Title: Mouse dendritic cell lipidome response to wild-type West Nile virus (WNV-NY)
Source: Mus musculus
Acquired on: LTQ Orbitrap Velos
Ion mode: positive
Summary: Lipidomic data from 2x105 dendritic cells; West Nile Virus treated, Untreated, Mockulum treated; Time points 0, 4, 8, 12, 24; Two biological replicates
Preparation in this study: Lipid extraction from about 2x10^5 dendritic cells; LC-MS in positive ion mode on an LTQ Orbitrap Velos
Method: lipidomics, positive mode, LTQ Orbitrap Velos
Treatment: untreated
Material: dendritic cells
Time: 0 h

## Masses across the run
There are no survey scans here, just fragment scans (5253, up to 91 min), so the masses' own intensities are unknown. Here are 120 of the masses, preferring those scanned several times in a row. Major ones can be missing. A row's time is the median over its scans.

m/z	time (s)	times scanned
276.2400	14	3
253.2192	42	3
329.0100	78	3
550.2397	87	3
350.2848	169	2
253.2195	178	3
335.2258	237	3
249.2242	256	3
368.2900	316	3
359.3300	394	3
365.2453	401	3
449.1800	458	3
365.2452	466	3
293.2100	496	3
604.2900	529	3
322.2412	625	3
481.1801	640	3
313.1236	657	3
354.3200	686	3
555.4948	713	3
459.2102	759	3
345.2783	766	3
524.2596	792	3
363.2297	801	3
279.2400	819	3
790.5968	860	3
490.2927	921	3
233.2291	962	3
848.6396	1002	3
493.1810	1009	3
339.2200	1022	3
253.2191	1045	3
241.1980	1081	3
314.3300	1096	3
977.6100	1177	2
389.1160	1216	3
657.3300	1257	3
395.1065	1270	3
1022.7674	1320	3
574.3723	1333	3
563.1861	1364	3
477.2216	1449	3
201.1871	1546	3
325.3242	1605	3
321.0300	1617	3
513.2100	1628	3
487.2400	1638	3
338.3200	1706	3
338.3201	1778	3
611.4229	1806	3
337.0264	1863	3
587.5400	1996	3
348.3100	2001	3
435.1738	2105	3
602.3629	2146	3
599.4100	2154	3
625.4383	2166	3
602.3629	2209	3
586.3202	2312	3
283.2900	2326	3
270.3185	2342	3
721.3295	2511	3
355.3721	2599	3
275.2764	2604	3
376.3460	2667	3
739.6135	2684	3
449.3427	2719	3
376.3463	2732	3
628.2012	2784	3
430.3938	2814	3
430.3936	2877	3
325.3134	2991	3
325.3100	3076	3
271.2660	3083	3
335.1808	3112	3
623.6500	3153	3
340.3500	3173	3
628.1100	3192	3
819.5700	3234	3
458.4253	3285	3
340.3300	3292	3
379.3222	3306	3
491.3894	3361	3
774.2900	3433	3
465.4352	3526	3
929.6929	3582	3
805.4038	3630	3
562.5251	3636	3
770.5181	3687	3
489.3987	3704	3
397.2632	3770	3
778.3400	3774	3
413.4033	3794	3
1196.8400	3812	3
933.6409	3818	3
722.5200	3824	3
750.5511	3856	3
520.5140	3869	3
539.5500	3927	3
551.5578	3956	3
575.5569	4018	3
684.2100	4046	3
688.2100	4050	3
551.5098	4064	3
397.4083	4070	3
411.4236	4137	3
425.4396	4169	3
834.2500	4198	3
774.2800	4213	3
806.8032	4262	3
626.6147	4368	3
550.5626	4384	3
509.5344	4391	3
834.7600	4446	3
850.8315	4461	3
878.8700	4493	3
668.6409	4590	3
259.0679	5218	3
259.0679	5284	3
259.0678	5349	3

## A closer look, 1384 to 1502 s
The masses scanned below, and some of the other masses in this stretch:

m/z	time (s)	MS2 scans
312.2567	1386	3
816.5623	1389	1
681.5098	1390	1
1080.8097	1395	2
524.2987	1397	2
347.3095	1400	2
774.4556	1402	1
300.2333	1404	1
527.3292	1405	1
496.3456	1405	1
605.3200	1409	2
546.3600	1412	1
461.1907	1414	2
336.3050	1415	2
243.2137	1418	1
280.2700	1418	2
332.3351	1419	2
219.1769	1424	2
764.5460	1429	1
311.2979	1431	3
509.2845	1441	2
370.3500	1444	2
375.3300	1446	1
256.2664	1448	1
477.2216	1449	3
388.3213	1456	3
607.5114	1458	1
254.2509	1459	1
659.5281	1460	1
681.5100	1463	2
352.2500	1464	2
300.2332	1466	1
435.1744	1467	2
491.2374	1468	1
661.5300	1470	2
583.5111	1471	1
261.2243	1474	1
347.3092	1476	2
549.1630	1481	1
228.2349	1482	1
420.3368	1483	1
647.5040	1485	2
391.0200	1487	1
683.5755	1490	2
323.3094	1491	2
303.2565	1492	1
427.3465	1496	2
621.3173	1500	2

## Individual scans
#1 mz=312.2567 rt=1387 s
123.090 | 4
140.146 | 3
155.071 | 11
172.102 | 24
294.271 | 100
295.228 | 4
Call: The ion is C18H34NO3+. A better scan would help confirm this. Some main peaks are unassigned, so the spectrum may be mixed.

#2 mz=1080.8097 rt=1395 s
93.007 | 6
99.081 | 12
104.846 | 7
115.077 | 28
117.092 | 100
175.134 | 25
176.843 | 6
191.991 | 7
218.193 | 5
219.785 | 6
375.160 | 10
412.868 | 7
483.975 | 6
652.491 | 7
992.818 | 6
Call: C54H114NO19+; most likely C54H110O19 as [M+NH4]+. No structure assigned. Class: Organooxygen compounds.
Candidates for C54H110O19 [M+NH4]+, with the chance of each: CC(O)COC(C)COC(C)COC(C)COC(C)COC(C)COC(C)COC(C)COC(C)COC(C)COC(C)COC(C)COC(C)COC(C)COC(C)COC(C)COC(C)COC(C)CO: 0.45; something else: 0.55
Peak formulas, by exact mass: 375.160 C24H23O4+; 218.193 C15H24N+; 175.134 C9H19O3+; 117.092 C6H13O2+; 115.077 C6H11O2+; 99.081 C6H11O+

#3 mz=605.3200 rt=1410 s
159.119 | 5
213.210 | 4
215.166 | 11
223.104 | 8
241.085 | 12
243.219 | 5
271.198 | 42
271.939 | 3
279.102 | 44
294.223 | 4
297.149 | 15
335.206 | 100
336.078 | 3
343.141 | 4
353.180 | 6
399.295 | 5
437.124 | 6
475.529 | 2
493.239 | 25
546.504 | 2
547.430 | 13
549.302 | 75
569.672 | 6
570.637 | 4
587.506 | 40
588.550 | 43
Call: The ion is C33H51O6P2+. A better scan would help confirm this.

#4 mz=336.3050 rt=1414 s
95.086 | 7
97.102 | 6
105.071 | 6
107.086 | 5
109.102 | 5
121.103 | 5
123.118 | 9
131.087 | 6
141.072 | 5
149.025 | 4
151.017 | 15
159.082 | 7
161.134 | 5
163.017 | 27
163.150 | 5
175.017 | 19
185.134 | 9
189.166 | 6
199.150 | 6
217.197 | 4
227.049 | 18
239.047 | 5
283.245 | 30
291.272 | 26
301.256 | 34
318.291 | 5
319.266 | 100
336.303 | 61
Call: Small ions: 163.150 C12H19+, 131.087 C10H11+, 121.103 C9H13+, 97.102 C7H13+, 95.086 C7H11+. Formula: undetermined. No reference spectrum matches.

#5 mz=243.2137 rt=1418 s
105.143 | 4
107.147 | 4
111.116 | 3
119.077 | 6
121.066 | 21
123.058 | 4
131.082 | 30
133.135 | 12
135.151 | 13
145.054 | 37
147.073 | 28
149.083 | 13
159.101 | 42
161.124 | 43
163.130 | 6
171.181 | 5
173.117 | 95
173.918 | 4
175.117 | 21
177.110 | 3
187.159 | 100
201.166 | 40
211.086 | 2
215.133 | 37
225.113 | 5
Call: Neutral losses: C3H6 to 201.166. Formula: undetermined. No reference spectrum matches.

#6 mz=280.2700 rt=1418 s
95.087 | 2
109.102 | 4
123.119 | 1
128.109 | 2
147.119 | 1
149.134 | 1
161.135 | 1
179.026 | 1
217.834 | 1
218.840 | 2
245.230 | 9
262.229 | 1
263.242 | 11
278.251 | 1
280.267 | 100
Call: Formula: undetermined. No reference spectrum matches.

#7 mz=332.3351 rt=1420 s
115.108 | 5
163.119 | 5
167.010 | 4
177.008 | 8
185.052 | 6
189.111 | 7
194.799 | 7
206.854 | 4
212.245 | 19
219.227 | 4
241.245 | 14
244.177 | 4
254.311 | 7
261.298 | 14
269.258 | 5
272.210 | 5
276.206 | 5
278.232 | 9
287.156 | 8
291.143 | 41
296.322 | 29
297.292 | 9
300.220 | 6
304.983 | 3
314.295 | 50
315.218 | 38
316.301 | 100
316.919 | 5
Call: The ion is C23H42N+. A better scan would help confirm this.

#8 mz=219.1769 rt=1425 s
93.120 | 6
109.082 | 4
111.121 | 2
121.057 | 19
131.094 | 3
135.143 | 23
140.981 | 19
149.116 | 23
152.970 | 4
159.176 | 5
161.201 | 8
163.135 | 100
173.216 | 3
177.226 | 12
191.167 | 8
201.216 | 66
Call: Formula: undetermined. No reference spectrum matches.

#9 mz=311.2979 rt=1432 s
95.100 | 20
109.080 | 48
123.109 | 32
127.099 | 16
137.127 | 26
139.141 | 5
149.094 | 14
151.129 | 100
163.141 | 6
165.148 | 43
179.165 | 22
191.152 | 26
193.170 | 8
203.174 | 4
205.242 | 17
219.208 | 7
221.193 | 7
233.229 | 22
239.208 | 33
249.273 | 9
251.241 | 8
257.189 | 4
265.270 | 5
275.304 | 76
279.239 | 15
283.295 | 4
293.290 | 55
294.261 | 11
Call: Best ion formula, uncertain: C20H39O2+. Some main peaks are unassigned, so the spectrum may be mixed.

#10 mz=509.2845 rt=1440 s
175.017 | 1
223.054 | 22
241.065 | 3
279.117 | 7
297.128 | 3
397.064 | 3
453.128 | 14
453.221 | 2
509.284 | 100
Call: C29H43NaO4P+; most likely C29H43O4P as [M+Na]+. No structure assigned. This ion alone may not settle the call.
Peak formulas, by exact mass: 509.284 precursor; 453.221 C25H35NaO4P+ (loss of C4H8); 297.128 C15H22O4P+

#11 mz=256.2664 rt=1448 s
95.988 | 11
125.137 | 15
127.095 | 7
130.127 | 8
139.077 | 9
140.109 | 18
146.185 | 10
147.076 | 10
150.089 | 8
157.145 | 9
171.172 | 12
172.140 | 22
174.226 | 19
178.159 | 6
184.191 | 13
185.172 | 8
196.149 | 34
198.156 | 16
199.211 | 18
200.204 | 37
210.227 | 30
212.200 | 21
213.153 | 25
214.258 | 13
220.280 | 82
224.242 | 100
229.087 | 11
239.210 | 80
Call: Neutral losses: CH4O to 224.242, C4H8 to 200.204. Formula: undetermined. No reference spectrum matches.

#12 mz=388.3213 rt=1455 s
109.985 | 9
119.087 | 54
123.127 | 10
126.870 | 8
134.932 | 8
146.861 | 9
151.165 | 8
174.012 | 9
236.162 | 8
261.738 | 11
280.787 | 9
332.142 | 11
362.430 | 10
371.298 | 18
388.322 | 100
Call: Neutral losses: NH3 to 371.298. Small ions: 119.087 C9H11+. Candidate ion formulas, none certain: C25H42NO2+, score 0.17. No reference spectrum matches.

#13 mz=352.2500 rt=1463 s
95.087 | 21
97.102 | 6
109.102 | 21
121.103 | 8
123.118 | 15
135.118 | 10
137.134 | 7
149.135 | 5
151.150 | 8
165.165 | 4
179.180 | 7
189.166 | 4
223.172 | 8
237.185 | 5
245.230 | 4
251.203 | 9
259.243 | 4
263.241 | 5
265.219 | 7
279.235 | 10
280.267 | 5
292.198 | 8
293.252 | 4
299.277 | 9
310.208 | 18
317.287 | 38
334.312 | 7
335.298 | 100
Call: Best ion formula, uncertain: C20H34NO4+. This spectrum alone may not be enough to confirm it.

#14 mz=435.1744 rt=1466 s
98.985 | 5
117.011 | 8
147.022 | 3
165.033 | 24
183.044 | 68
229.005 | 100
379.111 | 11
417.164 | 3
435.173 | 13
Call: C19H33O7P2+; most likely C19H32O7P2 as [M+H]+. No structure assigned.
Candidates for C19H32O7P2 [M+H]+, with the chance of each: CC(C)(C)c1ccc(OP2OCC(CO)(COP(O)O)CO2)c(C(C)(C)C)c1 (in silico): 0.18; something else: 0.82
Peak formulas, by exact mass: 435.173 precursor; 379.111 C15H25O7P2+ (loss of C4H8); 229.005 C5H11O6P2+; 165.033 C5H10O4P+; 98.985 H4O4P+

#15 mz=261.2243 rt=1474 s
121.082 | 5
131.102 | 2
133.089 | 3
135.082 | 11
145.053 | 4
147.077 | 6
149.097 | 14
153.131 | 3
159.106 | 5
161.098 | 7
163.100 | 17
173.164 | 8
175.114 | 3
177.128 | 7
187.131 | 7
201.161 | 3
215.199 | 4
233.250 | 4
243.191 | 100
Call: Best ion formula, uncertain: C18H29O+. This ion alone may not settle the call. Some main peaks are unassigned, so the spectrum may be mixed.

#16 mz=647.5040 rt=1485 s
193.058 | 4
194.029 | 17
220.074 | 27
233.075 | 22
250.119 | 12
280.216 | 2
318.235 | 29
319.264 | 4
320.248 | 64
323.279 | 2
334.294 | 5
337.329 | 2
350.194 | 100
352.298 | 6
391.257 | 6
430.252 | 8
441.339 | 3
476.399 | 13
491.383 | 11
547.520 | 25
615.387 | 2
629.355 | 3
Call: C36H68N2NaO6+; most likely C36H68N2O6 as [M+Na]+. No structure assigned. A better scan would help confirm this.
Peak formulas, by exact mass: 547.520 C33H68N2NaO2+ (loss of C3O4); 491.383 C27H52N2NaO4+; 476.399 C26H54NO6+; 320.248 C16H34NO5+

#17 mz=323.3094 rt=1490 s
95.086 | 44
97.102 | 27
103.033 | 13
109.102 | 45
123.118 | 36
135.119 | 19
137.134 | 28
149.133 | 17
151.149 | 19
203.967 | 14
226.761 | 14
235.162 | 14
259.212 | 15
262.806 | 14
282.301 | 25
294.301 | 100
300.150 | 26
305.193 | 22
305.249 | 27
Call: Small ions: 135.119 C10H15+, 109.102 C8H13+, 97.102 C7H13+. Formula: undetermined. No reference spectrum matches.

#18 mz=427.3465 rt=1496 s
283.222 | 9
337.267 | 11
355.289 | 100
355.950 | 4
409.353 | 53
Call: C25H47O5+; most likely C25H46O5 as [M+H]+. No structure assigned. A better scan would help confirm this.
Peak formulas, by exact mass: 355.289 C21H39O4+ (loss of C4H8O)

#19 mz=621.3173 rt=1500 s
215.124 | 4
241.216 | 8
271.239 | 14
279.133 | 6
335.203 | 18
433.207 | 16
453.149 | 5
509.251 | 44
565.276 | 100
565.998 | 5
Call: The ion is C33H51O7P2+. A better scan would help confirm this. Some main peaks are unassigned, so the spectrum may be mixed.

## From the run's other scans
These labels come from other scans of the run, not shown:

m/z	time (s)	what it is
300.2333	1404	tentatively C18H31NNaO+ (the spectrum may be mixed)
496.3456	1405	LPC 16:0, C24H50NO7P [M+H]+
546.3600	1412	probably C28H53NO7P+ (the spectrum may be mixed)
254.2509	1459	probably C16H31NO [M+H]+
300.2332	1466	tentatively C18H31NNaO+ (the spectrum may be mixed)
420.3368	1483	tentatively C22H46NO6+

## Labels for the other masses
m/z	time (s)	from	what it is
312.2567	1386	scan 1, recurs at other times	probably C18H34NO3+ (the spectrum may be mixed) (perhaps background, or a peak's tail)
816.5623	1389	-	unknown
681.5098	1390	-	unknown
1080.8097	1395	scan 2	probably C54H110O19 [M+NH4]+
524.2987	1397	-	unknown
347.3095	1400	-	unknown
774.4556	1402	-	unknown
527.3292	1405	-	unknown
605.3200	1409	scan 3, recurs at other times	probably C33H51O6P2+ (perhaps background, or a peak's tail)
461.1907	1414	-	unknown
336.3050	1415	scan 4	unknown
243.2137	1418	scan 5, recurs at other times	unknown (perhaps background, or a peak's tail)
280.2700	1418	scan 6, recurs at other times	unknown (perhaps background, or a peak's tail)
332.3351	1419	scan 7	probably C23H42N+
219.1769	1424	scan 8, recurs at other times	unknown (perhaps background, or a peak's tail)
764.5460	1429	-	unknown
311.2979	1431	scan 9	tentatively C20H39O2+ (the spectrum may be mixed)
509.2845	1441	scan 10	probably C29H43O4P [M+Na]+
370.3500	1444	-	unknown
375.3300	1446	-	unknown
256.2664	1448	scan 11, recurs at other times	unknown (perhaps background, or a peak's tail)
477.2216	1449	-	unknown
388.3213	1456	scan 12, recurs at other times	unknown (perhaps background, or a peak's tail)
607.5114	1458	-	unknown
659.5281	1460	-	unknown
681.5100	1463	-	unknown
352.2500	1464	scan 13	tentatively C20H34NO4+
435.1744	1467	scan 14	probably C19H32O7P2 [M+H]+
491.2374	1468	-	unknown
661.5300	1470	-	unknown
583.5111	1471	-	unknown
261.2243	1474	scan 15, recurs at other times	tentatively C18H29O+ (the spectrum may be mixed) (perhaps background, or a peak's tail)
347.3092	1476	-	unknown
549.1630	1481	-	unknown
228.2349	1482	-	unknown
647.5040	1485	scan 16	probably C36H68N2O6 [M+Na]+
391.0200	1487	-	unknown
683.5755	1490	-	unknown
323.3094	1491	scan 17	unknown
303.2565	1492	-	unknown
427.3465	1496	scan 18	probably C25H46O5 [M+H]+
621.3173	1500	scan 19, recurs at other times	probably C33H51O7P2+ (the spectrum may be mixed) (perhaps background, or a peak's tail)